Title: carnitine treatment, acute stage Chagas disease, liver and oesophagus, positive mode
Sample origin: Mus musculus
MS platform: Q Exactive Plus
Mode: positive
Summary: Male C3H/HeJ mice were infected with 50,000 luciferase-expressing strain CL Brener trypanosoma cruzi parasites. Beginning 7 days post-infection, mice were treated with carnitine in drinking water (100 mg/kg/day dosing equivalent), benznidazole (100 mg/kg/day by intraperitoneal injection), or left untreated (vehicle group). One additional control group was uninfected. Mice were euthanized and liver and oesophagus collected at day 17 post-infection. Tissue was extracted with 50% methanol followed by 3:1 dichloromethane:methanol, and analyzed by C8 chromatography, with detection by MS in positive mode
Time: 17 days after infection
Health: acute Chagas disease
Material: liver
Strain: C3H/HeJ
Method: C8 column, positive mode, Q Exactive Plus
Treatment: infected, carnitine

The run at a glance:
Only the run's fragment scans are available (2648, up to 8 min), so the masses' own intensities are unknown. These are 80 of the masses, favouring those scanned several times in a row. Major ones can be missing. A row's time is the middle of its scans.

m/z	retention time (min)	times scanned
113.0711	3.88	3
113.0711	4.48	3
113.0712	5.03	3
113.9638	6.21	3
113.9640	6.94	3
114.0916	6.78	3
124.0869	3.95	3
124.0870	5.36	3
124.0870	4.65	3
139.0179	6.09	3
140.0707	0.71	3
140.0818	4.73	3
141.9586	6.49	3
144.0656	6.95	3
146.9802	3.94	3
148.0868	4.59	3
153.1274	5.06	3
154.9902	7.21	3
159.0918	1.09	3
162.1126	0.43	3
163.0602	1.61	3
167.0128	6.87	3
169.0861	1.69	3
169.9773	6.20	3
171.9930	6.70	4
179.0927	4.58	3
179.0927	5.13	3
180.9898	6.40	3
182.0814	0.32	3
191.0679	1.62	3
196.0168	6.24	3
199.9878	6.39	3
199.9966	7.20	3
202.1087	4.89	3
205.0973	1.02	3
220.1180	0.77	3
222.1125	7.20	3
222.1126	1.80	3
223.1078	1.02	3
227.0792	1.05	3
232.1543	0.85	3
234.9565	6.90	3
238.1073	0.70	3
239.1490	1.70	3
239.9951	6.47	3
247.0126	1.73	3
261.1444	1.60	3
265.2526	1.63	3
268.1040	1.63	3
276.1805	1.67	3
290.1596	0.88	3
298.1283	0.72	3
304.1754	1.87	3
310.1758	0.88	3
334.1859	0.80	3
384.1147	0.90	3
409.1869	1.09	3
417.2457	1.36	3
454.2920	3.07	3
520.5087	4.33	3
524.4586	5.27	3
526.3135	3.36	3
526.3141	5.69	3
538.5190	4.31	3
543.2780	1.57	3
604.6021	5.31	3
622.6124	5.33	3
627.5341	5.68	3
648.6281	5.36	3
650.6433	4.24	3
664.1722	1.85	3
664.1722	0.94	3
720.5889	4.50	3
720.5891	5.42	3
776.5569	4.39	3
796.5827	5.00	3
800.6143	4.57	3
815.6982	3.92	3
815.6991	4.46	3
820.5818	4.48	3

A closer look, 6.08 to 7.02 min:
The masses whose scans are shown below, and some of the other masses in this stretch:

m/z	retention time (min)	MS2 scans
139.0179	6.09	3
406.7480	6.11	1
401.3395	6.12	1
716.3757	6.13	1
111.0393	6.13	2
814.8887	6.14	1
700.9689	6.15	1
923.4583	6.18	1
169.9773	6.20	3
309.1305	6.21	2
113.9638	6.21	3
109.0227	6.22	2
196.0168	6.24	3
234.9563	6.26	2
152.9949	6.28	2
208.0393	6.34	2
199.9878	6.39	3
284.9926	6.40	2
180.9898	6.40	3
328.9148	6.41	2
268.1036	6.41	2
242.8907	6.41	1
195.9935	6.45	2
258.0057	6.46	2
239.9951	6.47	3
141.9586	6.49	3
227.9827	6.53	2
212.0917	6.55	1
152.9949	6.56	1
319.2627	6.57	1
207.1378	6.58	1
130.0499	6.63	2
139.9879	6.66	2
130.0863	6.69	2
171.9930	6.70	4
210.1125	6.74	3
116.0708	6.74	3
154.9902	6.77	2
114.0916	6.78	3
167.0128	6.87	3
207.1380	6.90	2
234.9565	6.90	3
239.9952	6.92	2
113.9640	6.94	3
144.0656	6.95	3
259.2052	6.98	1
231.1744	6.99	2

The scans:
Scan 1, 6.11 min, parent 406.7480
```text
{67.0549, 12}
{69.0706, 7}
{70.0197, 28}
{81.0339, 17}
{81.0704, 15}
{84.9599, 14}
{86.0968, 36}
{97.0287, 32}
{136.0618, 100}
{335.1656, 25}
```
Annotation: Low-mass fragments fit 97.0287 C5H5O2+, 86.0968 C5H12N+, 81.0704 C6H9+, 81.0339 C5H5O+, 69.0706 C5H9+, 67.0549 C5H7+. Commonly read as 86.0968 (leucine or isoleucine immonium), though other structures fit.

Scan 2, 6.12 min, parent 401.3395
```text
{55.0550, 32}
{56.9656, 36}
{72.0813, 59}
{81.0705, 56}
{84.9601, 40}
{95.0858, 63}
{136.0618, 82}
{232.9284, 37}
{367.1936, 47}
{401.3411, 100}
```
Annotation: Low-mass fragments fit 95.0858 C7H11+, 81.0705 C6H9+, 72.0813 C4H10N+, 55.0550 C4H7+.

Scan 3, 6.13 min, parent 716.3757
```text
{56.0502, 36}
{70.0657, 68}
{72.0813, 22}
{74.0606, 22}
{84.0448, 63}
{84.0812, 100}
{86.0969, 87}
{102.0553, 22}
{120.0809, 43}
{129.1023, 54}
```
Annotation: Low-mass fragments fit 120.0809 C8H10N+, 102.0553 C4H8NO2+, 86.0969 C5H12N+, 84.0812 C5H10N+, 84.0448 C4H6NO+, 74.0606 C3H8NO+, 72.0813 C4H10N+, 70.0657 C4H8N+, 56.0502 C3H6N+. Commonly read as 120.0809 (phenylalanine immonium), 86.0969 (leucine or isoleucine immonium), 84.0812 (lysine or pipecolate immonium), though other structures fit.

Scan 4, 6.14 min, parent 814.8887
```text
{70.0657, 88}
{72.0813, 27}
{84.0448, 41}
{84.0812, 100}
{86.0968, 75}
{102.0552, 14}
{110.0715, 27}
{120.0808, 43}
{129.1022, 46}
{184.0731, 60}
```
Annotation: Low-mass fragments fit 120.0808 C8H10N+, 110.0715 C5H8N3+, 102.0552 C4H8NO2+, 86.0968 C5H12N+, 84.0812 C5H10N+, 84.0448 C4H6NO+, 72.0813 C4H10N+, 70.0657 C4H8N+. Commonly read as 120.0808 (phenylalanine immonium), 110.0715 (histidine immonium), 84.0812 (lysine or pipecolate immonium), though other structures fit.

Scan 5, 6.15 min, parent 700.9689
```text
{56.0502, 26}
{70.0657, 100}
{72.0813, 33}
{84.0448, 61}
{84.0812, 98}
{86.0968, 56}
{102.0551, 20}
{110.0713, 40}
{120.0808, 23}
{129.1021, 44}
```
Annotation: Low-mass fragments fit 120.0808 C8H10N+, 110.0713 C5H8N3+, 102.0551 C4H8NO2+, 86.0968 C5H12N+, 84.0812 C5H10N+, 84.0448 C4H6NO+, 72.0813 C4H10N+, 70.0657 C4H8N+, 56.0502 C3H6N+. Commonly read as 120.0808 (phenylalanine immonium), 110.0713 (histidine immonium), 86.0968 (leucine or isoleucine immonium), though other structures fit.

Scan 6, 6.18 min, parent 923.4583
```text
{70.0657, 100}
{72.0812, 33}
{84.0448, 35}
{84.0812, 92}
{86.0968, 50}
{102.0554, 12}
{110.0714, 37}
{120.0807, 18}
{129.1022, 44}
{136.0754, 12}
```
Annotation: Low-mass fragments fit 120.0807 C8H10N+, 110.0714 C5H8N3+, 102.0554 C4H8NO2+, 86.0968 C5H12N+, 84.0812 C5H10N+, 84.0448 C4H6NO+, 72.0812 C4H10N+, 70.0657 C4H8N+. Commonly read as 120.0807 (phenylalanine immonium), 110.0714 (histidine immonium), 86.0968 (leucine or isoleucine immonium), though other structures fit.

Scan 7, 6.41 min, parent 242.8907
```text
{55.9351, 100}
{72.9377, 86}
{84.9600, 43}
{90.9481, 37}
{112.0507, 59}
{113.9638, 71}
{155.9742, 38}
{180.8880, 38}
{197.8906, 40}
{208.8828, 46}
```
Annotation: Likely inorganic or metal-containing ion. Estimated probability 0.80.

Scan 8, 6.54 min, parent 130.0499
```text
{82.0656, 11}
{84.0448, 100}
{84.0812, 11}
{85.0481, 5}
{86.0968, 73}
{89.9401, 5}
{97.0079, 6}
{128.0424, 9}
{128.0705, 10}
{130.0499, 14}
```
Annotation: Likely Pyroglutamic acid, O=C1CCC(C(=O)O)N1 or a close isomer (C5H7NO3, [M+H]+).

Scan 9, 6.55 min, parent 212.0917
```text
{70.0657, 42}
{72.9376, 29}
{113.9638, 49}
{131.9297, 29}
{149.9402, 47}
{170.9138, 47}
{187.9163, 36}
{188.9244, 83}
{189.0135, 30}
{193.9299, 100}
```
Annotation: The ion is C10H14NO4+. A better scan would help confirm this.

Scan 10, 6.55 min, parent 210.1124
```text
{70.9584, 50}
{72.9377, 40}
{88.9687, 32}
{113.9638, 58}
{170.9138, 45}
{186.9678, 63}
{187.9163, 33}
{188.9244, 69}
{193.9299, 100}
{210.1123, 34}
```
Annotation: The ion is C11H16NO3+. A better scan would help confirm this. Much of the strong signal is not assigned to this ion.

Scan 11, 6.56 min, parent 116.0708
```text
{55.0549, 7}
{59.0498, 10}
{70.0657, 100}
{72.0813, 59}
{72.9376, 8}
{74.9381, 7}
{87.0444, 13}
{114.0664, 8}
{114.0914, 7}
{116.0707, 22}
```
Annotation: [M+H]+ of C5H9NO2; best candidate, uncertain: Proline, O=C(O)C1CCCN1. Estimated probability 0.68.
Annotated peaks:
  m/z 116.0707 precursor
  m/z 87.0444 C4H7O2+ (CH3N lost)
  m/z 72.0813 C4H10N+ (CO2 lost)
  m/z 70.0657 C4H8N+ (CH2O2 lost)
  m/z 59.0498 C3H7O+ (C2H3NO lost)
  m/z 55.0549 C4H7+ (CH3NO2 lost)
Candidates for C5H9NO2 [M+H]+, with the chance of each:
  Proline, O=C(O)C1CCCN1 0.68
  2-imino-3-methylbutanoic acid, CC(C)C(=N)C(=O)O 0.04
  2-(prop-1-enylamino)acetic acid, CC=CNCC(=O)O 0.03
  other 0.25

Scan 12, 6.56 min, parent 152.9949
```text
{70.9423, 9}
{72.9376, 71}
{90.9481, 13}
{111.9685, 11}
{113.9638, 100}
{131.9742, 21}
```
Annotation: Likely inorganic or metal-containing ion. Estimated probability 0.80.

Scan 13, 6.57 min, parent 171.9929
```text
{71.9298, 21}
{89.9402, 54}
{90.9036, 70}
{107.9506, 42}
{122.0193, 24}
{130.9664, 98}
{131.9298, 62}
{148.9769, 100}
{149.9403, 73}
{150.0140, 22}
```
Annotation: Likely iron adduct ion: FeC4H8N2O2+. Estimated probability 0.91.

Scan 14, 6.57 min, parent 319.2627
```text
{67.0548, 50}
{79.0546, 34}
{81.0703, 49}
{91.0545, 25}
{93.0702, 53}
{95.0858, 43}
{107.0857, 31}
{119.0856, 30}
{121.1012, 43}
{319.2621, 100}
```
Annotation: Tentatively the lipid FA 20:3;O methyl ester (C21H36O3, [M+H-H2O]+). Estimated probability 0.74.
Annotated peaks:
  m/z 319.2621 precursor
  m/z 121.1012 C9H13+ (C12H22O2 lost)
  m/z 119.0856 C9H11+
  m/z 107.0857 C8H11+
  m/z 95.0858 C7H11+
  m/z 93.0702 C7H9+
  m/z 91.0545 C7H7+
  m/z 81.0703 C6H9+
  m/z 79.0546 C6H7+
  m/z 67.0548 C5H7+

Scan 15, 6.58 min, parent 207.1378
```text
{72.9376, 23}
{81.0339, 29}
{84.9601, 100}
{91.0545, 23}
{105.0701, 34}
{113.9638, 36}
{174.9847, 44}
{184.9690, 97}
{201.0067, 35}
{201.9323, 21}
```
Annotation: Low-mass fragments fit 105.0701 C8H9+, 91.0545 C7H7+, 81.0339 C5H5O+. Commonly read as 91.0545 (benzyl or tropylium), though other structures fit.

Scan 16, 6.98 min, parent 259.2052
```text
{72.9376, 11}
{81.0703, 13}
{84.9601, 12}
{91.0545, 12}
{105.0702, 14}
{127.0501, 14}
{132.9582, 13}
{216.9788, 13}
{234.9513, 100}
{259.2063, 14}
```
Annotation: Tentative composition C18H27O+. Much of the strong signal is not assigned to this ion.

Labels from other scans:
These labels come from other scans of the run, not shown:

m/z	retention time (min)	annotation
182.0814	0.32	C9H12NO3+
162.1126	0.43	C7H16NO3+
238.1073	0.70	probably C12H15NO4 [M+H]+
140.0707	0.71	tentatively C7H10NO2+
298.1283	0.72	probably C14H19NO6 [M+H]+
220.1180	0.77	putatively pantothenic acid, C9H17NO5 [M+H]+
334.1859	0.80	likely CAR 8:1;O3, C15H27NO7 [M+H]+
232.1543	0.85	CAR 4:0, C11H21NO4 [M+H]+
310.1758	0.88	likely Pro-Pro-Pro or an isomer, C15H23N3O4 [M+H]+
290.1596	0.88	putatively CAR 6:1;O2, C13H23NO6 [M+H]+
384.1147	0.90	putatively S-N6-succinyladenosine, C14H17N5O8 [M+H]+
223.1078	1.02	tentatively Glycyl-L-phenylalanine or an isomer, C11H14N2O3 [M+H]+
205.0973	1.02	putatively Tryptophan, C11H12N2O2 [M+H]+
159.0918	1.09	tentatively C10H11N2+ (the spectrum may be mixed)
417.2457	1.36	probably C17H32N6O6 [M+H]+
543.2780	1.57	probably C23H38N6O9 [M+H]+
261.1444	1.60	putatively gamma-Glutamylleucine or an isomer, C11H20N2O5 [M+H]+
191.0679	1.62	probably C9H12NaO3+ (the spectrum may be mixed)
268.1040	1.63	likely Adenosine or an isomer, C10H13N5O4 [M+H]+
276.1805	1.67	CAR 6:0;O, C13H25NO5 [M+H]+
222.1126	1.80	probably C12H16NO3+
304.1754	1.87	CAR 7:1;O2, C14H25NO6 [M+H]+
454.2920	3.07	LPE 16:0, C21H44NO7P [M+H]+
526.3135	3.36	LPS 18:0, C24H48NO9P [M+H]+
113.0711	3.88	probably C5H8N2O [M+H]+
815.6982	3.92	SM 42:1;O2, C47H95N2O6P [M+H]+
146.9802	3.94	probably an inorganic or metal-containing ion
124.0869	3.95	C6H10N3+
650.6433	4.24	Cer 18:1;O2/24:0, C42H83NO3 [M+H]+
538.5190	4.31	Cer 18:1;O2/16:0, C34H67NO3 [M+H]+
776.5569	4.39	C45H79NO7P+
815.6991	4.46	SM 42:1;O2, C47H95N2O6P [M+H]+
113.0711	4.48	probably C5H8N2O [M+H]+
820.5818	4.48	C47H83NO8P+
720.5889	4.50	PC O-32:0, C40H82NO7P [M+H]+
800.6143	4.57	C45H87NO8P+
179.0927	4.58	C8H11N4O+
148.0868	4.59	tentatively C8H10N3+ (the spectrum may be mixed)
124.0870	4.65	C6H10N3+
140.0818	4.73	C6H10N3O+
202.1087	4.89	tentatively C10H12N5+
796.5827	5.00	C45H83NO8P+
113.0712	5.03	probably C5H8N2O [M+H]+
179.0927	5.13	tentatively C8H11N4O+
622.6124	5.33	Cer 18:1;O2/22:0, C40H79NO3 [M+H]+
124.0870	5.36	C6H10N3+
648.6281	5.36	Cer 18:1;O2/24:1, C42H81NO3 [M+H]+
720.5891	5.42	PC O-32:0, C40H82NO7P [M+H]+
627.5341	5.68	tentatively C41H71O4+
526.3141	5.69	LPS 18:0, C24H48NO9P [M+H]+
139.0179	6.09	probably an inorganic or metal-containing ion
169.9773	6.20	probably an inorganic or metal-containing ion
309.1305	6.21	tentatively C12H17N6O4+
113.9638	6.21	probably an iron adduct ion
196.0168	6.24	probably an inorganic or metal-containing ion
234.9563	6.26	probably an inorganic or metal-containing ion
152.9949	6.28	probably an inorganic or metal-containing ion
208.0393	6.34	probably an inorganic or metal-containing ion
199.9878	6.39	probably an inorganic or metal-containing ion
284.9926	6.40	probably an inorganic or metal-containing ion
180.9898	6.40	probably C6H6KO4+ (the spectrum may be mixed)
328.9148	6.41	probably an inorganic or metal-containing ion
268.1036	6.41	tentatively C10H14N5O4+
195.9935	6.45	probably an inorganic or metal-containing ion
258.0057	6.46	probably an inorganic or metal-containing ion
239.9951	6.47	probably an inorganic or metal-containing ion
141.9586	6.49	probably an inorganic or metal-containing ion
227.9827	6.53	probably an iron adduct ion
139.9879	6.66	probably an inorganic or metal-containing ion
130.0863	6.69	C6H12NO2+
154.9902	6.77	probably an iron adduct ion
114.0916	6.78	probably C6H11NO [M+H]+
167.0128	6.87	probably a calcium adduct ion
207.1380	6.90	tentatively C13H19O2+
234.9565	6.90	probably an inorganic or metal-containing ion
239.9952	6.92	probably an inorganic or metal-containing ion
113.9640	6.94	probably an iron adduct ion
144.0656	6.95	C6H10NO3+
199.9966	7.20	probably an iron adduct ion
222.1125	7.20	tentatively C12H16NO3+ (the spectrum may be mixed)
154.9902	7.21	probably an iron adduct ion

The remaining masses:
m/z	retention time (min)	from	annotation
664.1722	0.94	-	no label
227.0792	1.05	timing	probably [M+Na]+ of the molecule that gives 205.0973 (putatively Tryptophan)
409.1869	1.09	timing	probably [2M+H]+ of the molecule that gives 205.0973 (putatively Tryptophan)
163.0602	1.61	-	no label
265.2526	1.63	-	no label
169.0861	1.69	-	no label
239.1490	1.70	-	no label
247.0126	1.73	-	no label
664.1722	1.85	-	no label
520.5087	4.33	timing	probably [M+H-H2O]+ of the molecule that gives 538.5190 (Cer 18:1;O2/16:0)
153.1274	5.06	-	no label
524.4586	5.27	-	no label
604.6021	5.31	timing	probably [M+H-H2O]+ of the molecule that gives 622.6124 (Cer 18:1;O2/22:0)
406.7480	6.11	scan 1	no label
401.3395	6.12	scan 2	no label
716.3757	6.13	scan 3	no label
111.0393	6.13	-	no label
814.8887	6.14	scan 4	no label
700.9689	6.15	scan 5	no label
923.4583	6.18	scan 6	no label
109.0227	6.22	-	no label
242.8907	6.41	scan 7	probably an inorganic or metal-containing ion
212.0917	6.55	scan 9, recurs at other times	probably C10H14NO4+ (perhaps background, or a peak's tail)
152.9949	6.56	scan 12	probably an inorganic or metal-containing ion
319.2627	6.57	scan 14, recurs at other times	tentatively FA 20:3;O methyl ester, C21H36O3 [M+H-H2O]+ (perhaps background, or a peak's tail)
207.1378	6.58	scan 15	no label
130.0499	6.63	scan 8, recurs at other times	likely Pyroglutamic acid or an isomer, C5H7NO3 [M+H]+ (perhaps background, or a peak's tail)
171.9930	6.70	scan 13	probably an iron adduct ion
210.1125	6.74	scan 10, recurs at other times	probably C11H16NO3+ (the spectrum may be mixed) (perhaps background, or a peak's tail)
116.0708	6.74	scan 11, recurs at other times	tentatively Proline, C5H9NO2 [M+H]+ (perhaps background, or a peak's tail)
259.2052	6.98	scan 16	tentatively C18H27O+ (the spectrum may be mixed)
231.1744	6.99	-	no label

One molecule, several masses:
- At 1.02 min, 3 masses probably come from one molecule, putatively Tryptophan (C11H12N2O2): 205.0973 [M+H]+, 227.0792 [M+Na]+ and 409.1869 [2M+H]+.
- At 4.31 min, 2 masses probably come from one molecule, Cer 18:1;O2/16:0 (C34H67NO3): 538.5190 [M+H]+ and 520.5087 [M+H-H2O]+.
- At 5.33 min, 2 masses probably come from one molecule, Cer 18:1;O2/22:0 (C40H79NO3): 622.6124 [M+H]+ and 604.6021 [M+H-H2O]+.